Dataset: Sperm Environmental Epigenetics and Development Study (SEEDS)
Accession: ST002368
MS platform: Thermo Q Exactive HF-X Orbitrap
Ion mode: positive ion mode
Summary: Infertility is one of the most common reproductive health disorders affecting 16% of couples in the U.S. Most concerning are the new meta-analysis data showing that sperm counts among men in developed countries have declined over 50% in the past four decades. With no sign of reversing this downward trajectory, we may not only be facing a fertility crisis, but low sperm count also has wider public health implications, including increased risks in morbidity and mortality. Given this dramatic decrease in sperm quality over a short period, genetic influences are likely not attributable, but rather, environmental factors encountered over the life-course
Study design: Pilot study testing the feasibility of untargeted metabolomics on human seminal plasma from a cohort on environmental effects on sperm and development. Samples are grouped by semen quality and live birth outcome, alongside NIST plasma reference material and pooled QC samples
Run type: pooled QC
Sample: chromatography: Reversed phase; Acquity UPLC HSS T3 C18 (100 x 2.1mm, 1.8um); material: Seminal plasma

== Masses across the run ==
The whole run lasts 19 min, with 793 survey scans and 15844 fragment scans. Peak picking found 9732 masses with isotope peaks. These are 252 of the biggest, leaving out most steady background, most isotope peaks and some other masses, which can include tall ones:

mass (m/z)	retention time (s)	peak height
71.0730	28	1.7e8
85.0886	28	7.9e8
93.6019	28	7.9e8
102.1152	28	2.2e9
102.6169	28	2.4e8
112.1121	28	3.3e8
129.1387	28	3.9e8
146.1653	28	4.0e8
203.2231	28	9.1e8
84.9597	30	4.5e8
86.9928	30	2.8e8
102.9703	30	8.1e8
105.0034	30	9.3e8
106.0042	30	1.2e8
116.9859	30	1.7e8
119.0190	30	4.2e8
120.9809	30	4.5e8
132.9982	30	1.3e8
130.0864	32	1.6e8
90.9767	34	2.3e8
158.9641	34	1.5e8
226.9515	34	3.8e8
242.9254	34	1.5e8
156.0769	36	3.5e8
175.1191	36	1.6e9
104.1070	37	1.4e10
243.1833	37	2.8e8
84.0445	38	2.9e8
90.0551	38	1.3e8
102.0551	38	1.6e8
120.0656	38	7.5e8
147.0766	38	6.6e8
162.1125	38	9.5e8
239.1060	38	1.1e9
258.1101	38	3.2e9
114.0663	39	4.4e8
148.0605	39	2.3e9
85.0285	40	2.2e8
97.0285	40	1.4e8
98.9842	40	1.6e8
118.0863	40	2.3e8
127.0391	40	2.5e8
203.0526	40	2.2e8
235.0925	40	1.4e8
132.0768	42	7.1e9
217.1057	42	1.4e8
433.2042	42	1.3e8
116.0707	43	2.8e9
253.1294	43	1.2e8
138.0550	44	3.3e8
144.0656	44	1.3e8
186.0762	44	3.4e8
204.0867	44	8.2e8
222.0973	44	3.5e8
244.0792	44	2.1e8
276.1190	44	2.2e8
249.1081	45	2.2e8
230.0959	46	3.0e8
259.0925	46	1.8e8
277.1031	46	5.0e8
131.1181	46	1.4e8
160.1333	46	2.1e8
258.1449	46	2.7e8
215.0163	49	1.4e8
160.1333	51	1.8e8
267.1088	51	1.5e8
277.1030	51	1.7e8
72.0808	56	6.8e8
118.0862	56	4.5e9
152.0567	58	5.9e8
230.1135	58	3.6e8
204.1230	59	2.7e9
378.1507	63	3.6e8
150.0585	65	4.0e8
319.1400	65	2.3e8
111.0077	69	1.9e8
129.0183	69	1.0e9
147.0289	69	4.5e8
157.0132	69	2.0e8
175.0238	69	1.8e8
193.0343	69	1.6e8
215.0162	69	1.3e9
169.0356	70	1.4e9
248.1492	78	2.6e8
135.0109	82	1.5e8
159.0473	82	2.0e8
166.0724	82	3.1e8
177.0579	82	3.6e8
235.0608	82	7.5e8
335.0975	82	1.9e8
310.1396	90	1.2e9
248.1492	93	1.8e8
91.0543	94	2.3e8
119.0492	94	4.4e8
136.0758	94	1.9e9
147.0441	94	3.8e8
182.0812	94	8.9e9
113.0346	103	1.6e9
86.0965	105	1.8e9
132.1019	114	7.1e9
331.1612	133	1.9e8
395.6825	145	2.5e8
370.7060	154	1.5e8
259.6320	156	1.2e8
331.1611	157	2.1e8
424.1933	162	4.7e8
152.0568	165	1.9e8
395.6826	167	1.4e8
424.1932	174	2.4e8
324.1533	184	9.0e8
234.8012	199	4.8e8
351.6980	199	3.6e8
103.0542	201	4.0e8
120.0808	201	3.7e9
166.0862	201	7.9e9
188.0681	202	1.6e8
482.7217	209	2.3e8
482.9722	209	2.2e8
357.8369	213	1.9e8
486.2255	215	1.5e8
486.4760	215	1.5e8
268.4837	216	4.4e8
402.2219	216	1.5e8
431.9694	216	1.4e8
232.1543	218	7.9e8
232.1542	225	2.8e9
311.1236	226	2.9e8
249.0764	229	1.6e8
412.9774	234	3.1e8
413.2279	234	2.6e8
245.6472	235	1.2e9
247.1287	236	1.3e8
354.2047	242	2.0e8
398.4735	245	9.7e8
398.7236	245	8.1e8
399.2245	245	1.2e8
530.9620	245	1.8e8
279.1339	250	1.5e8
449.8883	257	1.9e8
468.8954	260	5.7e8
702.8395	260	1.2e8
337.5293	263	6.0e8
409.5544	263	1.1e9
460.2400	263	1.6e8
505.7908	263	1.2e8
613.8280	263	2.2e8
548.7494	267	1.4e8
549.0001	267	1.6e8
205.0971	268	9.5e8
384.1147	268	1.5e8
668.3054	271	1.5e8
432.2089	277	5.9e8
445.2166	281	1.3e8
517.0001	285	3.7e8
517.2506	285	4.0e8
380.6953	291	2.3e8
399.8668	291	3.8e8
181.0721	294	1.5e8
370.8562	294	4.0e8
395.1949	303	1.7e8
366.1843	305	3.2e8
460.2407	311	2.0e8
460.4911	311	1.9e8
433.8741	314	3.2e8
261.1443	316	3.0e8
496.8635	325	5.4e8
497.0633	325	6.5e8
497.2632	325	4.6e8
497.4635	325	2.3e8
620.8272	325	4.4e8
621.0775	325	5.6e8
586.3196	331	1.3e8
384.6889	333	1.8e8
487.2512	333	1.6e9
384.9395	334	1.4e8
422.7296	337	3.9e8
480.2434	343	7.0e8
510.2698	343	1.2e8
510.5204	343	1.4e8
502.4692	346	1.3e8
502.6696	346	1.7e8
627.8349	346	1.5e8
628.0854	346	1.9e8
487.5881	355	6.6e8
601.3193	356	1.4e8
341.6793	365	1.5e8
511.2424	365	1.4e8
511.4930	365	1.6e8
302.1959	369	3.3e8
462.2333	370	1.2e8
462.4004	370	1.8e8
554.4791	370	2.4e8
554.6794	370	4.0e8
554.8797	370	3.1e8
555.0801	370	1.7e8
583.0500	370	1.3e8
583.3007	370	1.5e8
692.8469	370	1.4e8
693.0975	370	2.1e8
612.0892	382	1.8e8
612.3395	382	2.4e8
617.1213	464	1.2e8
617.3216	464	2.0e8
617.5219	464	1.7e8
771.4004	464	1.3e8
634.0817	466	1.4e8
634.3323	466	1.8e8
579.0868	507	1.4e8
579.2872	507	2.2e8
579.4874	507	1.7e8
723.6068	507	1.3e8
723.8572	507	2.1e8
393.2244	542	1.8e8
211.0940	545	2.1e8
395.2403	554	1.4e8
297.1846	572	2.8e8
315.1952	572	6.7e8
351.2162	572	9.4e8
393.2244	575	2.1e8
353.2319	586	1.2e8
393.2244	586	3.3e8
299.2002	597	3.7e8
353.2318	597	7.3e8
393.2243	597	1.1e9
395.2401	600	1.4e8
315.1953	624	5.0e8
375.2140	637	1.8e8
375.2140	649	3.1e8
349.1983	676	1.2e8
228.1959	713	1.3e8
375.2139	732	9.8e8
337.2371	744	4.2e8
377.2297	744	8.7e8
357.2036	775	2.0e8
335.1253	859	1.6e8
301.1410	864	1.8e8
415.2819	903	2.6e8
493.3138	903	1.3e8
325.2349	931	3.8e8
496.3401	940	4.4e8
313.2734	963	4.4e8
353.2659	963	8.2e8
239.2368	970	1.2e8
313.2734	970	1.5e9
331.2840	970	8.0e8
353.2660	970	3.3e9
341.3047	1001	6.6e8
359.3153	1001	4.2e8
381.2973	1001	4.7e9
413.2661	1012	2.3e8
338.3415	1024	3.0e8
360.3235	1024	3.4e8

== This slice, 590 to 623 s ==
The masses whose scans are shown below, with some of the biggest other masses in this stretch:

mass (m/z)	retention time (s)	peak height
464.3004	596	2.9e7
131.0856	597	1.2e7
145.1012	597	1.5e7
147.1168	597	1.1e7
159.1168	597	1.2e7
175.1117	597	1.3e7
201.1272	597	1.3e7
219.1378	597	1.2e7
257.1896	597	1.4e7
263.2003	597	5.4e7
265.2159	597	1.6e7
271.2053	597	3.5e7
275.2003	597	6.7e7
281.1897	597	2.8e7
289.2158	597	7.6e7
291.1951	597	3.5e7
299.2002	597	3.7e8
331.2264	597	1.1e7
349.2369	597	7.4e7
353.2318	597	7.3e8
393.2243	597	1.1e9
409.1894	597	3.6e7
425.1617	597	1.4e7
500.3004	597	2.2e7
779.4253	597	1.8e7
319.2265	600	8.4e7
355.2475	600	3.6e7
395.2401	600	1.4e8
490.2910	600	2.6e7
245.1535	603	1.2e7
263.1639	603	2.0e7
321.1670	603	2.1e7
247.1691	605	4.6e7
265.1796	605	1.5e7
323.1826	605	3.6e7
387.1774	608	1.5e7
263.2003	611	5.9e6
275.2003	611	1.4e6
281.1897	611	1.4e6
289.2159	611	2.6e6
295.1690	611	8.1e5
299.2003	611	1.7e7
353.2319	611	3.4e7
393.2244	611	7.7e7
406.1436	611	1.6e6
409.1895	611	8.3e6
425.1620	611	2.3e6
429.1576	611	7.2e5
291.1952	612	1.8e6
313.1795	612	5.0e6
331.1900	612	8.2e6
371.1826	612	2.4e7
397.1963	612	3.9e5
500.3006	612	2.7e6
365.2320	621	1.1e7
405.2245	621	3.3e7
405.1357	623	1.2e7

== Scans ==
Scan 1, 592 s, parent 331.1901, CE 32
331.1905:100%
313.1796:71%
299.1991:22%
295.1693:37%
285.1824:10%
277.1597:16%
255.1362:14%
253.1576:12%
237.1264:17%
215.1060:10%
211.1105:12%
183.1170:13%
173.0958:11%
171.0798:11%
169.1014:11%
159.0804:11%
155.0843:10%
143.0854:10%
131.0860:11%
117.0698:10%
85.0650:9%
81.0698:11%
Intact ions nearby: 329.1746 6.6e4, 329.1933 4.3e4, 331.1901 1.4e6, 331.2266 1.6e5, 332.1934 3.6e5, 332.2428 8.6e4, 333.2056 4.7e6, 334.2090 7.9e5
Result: Assigned product ions: 313.1796 C20H25O3+, 295.1693 C20H23O2+, 277.1597 C20H21O+, 183.1170 C14H15+, 173.0958 C12H13O+, 159.0804 C11H11O+. Ion formula C20H27O4+; adduct and structure open.

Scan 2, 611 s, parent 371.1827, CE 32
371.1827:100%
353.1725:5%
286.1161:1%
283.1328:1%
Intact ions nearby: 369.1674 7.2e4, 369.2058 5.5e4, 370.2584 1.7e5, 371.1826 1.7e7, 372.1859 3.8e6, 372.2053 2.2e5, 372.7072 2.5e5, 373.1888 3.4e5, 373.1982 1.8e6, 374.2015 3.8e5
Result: Mass differences fit H2O to 353.1725. Assigned ions: 353.1725 C20H26NaO4+, 283.1328 C18H19O3+. Ion C20H28NaO5+, likely [M+Na]+ of C20H28O5; structure open.
Possible structures for C20H28O5 [M+Na]+ (probability): Isocohumulone, CC(C)=CCC(=O)C1(O)C(O)=C(C(=O)C(C)C)C(=O)C1CC=C(C)C (10%) | other (90%)

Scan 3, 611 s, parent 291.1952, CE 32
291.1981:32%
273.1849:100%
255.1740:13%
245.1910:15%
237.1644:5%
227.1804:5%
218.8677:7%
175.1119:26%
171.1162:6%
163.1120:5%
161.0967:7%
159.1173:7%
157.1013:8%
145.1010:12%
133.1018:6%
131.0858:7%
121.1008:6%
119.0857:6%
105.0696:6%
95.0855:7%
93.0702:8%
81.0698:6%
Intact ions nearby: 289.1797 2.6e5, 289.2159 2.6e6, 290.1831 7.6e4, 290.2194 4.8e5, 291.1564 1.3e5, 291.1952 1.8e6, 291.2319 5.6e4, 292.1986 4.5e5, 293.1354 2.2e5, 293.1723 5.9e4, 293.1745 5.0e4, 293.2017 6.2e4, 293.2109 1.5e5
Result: Assigned ions: 273.1849 C18H25O2+, 175.1119 C12H15O+. Ion formula C18H27O3+; adduct and structure open.

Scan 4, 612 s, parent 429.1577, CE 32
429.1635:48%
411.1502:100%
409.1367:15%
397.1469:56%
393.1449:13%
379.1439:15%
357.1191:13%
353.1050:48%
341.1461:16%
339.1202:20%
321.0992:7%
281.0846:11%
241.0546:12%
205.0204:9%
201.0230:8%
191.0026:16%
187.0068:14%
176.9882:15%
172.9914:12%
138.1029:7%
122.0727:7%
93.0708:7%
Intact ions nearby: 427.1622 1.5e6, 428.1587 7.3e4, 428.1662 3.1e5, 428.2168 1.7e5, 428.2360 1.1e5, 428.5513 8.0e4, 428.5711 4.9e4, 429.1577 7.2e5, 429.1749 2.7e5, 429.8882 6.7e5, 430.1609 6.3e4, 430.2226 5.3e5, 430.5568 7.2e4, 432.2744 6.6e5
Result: Probably not a sample metabolite as such: iron adduct ion, FeC14H35N3O6S+. The spectrum may be mixed.

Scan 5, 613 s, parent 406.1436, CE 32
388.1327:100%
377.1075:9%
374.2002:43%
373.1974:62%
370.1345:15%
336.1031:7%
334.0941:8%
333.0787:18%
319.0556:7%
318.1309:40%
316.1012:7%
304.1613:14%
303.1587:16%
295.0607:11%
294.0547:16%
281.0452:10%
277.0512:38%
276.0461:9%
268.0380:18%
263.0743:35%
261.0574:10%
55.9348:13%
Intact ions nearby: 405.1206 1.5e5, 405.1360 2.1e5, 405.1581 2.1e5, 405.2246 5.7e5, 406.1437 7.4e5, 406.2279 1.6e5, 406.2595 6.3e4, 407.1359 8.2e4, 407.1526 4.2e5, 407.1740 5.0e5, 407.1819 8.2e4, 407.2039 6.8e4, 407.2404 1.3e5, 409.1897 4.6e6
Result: Reads as metal adduct ion.

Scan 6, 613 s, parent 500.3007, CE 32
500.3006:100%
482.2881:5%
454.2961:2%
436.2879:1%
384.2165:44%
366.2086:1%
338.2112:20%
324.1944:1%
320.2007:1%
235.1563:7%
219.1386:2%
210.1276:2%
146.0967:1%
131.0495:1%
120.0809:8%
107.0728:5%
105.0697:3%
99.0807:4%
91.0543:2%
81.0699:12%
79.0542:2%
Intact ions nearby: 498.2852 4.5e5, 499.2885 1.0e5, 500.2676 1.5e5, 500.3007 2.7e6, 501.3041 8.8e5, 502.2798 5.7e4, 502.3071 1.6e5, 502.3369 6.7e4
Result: Assigned ions: 384.2165 C23H30NO4+, 338.2112 C22H28NO2+, 81.0699 C6H9+. Ion formula C29H42NO6+; adduct and structure open.

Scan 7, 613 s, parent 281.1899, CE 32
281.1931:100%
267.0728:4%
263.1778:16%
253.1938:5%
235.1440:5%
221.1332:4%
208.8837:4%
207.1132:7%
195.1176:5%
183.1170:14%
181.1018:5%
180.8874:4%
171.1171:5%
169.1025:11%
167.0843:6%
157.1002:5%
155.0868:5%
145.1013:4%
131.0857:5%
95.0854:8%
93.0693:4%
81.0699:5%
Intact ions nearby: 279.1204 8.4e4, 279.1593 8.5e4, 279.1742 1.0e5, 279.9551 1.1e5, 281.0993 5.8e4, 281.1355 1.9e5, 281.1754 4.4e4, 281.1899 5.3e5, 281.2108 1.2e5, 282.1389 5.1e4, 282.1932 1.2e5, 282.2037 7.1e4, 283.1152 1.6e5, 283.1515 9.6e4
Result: Small ions: 171.1171 C13H15+, 145.1013 C11H13+, 131.0857 C10H11+, 95.0854 C7H11+, 81.0699 C6H9+.

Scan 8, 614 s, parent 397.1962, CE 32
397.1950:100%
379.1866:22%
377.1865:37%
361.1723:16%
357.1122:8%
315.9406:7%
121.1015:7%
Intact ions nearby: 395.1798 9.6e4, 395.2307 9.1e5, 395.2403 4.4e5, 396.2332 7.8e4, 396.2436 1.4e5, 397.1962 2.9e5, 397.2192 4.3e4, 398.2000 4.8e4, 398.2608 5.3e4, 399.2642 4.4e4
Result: Mass differences fit H2O to 379.1866. Small ions: 121.1015 C9H13+.

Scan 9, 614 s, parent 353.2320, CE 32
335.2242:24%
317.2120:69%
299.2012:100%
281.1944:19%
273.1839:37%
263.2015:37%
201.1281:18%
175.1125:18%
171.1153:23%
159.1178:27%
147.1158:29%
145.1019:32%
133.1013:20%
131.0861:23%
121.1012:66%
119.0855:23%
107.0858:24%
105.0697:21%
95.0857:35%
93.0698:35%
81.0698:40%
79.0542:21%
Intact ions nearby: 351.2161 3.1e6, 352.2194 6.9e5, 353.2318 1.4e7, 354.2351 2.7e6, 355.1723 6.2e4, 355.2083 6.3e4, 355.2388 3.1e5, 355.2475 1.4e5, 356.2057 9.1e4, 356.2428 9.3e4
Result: Assigned ions: 317.2120 C20H29O3+, 299.2012 C20H27O2+, 121.1012 C9H13+, 95.0857 C7H11+, 93.0698 C7H9+, 81.0698 C6H9+. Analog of 16,16-dimethyl Prostaglandin E1 (CCCCC(C)(C)C(O)C=CC1C(O)CC(=O)C1CCCCCCC(=O)O); mass difference -30.0470, -C2H6. So [M+H]+ of C20H32O5. The link is tentative.

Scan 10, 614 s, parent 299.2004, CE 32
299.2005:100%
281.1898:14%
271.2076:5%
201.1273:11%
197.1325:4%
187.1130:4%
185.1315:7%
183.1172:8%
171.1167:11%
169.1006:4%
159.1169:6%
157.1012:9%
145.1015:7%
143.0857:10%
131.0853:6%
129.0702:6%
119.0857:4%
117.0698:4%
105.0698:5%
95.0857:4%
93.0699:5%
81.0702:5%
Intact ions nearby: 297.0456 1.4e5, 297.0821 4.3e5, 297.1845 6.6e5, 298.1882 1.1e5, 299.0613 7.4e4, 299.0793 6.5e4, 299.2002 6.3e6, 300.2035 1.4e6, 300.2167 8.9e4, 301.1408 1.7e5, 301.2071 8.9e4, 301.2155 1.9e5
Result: Ion formula C20H27O2+; adduct and structure open.

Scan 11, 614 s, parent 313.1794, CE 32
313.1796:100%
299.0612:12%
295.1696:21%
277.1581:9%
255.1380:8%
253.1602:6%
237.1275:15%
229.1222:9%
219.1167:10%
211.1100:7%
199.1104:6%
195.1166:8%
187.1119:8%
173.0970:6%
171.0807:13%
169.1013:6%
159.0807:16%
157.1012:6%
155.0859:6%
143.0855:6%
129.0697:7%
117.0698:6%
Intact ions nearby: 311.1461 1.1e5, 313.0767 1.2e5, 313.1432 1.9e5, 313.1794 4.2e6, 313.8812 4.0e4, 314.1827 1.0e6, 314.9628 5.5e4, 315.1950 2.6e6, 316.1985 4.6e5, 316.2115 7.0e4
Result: This mass peaks at the same time as that of scan 1, and together they fit one molecule, C20H26O4, as [M+H]+ there and [M+H-H2O]+ here. Going by this scan only: Mass differences fit H2O to 295.1696, 2 H2O to 277.1581. Small ions: 169.1013 C13H13+, 157.1012 C12H13+, 143.0855 C11H11+, 129.0697 C10H9+, 117.0698 C9H9+.

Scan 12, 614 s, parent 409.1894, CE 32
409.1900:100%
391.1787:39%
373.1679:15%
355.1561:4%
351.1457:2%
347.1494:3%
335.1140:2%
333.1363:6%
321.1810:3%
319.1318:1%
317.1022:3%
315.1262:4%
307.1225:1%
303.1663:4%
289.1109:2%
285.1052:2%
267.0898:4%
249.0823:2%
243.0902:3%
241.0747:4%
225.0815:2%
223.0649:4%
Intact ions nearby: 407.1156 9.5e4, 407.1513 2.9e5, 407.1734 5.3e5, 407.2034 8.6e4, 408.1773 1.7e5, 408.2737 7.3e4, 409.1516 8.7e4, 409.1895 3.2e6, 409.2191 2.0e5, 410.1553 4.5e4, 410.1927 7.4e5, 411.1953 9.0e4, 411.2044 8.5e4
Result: Reads as metal adduct ion.

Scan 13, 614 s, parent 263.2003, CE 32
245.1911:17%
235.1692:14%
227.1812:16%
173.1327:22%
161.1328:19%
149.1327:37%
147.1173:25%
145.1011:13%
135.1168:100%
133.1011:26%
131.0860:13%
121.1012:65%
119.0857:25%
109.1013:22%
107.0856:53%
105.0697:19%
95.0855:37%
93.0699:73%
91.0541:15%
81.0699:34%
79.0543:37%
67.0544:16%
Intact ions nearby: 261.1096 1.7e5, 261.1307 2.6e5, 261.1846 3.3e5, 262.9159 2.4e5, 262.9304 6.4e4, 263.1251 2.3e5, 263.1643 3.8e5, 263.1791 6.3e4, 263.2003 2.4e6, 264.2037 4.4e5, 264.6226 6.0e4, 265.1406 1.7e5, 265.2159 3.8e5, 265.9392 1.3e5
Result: Fragments: 135.1168 C10H15+, 121.1012 C9H13+, 107.0856 C8H11+, 93.0699 C7H9+. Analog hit: FA 18:3;O | [M+H-H2O]+ | delta -14.0157 | -CH2. Ion formula C17H27O2+. The scaffold is a hypothesis.

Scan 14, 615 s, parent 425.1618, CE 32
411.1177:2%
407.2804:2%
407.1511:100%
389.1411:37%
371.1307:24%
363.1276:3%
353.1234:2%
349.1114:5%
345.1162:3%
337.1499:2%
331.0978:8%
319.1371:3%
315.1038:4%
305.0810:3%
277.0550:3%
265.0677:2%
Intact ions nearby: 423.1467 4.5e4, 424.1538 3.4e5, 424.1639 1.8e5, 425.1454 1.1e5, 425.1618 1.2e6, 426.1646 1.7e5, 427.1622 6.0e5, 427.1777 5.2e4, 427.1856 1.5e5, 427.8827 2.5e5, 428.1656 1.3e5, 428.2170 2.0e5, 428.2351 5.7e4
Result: Mass differences fit H2O to 407.1511, 2 H2O to 389.1411, 3 H2O to 371.1307.

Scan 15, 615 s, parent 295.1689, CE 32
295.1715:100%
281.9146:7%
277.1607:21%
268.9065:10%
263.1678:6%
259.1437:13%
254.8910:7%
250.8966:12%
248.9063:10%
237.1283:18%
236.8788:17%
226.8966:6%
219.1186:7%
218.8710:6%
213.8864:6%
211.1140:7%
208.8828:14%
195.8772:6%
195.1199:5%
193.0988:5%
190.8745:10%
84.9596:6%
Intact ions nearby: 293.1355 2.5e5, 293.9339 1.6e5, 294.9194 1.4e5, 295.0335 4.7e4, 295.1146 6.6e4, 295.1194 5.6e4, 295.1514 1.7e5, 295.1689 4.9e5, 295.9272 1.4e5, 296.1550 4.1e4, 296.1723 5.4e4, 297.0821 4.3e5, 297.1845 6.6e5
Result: This mass peaks at the same time as that of scan 1, and the two masses fit one molecule, C20H26O4, as [M+H]+ there and [M+H-2H2O]+ here. From this scan alone: Unknown. The spectrum may be mixed.

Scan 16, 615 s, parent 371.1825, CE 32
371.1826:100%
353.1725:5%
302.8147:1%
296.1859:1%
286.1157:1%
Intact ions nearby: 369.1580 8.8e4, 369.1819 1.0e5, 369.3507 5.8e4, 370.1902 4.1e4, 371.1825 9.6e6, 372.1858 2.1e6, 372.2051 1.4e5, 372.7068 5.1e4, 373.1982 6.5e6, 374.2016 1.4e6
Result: Mass differences fit H2O to 353.1725. Ion formula probably C20H28NaO5+.

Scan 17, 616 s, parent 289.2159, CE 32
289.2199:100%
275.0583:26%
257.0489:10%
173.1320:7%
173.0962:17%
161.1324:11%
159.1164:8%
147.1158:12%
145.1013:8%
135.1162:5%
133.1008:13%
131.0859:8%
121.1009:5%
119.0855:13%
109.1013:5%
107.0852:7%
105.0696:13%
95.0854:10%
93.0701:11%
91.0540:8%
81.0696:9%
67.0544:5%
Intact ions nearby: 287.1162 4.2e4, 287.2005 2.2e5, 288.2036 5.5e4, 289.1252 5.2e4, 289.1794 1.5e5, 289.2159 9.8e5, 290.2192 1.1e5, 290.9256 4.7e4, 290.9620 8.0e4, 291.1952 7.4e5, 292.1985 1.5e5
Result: Small ions: 161.1324 C12H17+, 133.1008 C10H13+, 119.0855 C9H11+, 105.0696 C8H9+, 93.0701 C7H9+.

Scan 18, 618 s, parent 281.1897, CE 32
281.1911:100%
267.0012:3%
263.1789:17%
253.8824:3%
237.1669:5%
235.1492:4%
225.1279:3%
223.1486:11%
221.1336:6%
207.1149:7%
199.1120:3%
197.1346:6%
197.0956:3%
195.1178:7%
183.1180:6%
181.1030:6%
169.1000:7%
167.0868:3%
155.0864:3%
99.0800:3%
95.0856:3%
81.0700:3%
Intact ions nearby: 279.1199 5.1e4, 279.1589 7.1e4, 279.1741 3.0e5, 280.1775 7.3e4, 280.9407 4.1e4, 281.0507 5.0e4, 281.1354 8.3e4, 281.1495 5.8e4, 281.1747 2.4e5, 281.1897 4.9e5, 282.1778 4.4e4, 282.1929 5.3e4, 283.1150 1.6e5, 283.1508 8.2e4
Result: Peaks explained: 263.1789 C20H23+, 235.1492 C18H19+, 223.1486 C17H19+, 221.1336 C17H17+, 195.1178 C15H15+, 99.0800 C6H11O+. Ion formula C20H25O+; adduct and structure open.

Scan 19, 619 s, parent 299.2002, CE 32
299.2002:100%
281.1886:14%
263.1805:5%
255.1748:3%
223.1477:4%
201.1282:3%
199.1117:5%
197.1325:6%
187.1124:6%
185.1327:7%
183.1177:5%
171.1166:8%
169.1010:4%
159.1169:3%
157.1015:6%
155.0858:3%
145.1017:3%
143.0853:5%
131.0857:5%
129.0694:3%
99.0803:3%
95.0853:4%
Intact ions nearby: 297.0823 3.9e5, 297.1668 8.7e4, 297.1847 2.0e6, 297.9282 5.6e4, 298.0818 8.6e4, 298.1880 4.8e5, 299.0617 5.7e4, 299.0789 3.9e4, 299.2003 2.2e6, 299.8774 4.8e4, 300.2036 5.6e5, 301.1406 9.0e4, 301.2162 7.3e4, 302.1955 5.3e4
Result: Fragments: 197.1325 C15H17+, 185.1327 C14H17+, 171.1166 C13H15+. Ion formula C20H27O2+; adduct and structure open.

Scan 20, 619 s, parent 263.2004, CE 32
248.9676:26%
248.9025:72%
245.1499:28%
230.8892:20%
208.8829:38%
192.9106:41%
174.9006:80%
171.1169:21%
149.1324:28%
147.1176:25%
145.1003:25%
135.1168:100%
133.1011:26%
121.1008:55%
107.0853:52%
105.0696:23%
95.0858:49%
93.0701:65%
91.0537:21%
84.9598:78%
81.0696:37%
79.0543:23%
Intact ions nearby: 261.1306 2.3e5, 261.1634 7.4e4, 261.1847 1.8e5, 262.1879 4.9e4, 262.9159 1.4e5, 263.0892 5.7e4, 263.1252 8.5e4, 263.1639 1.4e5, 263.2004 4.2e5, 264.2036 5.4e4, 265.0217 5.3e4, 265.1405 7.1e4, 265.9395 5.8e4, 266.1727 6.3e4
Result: Small ions: 135.1168 C10H15+, 121.1008 C9H13+, 107.0853 C8H11+, 95.0858 C7H11+, 93.0701 C7H9+.

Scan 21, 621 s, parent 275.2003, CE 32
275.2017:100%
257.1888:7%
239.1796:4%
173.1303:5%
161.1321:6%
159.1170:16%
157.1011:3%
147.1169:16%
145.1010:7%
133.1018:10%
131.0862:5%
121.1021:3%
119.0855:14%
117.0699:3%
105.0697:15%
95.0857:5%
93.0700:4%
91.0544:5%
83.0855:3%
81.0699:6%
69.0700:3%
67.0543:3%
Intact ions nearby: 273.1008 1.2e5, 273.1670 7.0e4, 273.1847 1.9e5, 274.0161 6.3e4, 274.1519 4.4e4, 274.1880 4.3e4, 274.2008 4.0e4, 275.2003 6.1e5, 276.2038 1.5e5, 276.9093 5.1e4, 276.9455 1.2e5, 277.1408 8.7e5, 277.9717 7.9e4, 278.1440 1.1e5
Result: Assigned product ions: 159.1170 C12H15+, 147.1169 C11H15+, 105.0697 C8H9+. Ion formula C18H27O2+; adduct and structure open. Class: Fatty Acyls.

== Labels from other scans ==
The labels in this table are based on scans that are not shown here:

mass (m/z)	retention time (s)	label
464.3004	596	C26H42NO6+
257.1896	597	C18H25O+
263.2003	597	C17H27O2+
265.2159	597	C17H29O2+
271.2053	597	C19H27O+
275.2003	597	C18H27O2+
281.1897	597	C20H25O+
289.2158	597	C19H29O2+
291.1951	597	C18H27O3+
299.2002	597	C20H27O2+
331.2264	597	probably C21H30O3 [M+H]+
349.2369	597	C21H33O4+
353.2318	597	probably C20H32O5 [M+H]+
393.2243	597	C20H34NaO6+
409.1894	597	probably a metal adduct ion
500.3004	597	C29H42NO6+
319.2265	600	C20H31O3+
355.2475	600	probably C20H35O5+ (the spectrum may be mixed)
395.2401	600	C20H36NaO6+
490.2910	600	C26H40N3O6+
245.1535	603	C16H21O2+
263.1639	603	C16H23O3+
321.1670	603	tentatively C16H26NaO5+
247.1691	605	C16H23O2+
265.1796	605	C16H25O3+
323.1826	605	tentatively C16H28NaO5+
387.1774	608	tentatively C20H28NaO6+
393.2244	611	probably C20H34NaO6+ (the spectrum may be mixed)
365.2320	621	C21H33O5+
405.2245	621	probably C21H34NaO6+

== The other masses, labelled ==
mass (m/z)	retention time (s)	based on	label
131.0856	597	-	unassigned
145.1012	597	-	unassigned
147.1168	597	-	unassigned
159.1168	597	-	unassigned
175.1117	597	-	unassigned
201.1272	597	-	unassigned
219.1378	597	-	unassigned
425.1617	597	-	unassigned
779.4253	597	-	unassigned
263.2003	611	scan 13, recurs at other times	C17H27O2+ (perhaps background, or a peak's tail)
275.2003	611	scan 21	C18H27O2+
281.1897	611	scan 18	C20H25O+
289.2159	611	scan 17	unassigned
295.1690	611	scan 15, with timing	probably [M+H-2H2O]+ of the molecule that gives 331.1900 (C20H26O4)
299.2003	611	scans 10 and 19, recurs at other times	C20H27O2+ (perhaps background, or a peak's tail)
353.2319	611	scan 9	probably C20H32O5 [M+H]+
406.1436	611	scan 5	probably a metal adduct ion
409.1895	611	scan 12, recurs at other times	probably a metal adduct ion (perhaps background, or a peak's tail)
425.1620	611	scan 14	unassigned
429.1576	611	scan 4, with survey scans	probably an isotope peak of 427.1622
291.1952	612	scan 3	C18H27O3+
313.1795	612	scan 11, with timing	probably [M+H-H2O]+ of the molecule that gives 331.1900 (C20H26O4)
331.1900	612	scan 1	C20H27O4+, which with 313.1795 and 295.1690 fits [M+H]+ of C20H26O4
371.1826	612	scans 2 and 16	probably C20H28O5 [M+Na]+
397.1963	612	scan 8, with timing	probably [M+2Na-H]+ of the molecule that gives 353.2319 (C20H32O5)
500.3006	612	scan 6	C29H42NO6+
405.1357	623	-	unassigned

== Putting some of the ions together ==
- At 611 s, 2 masses probably come from one molecule, C20H32O5: 353.2319 [M+H]+ and 397.1963 [M+2Na-H]+.
- At 612 s, 3 masses probably come from one molecule, C20H26O4: 331.1900 [M+H]+, 313.1795 [M+H-H2O]+ and 295.1690 [M+H-2H2O]+.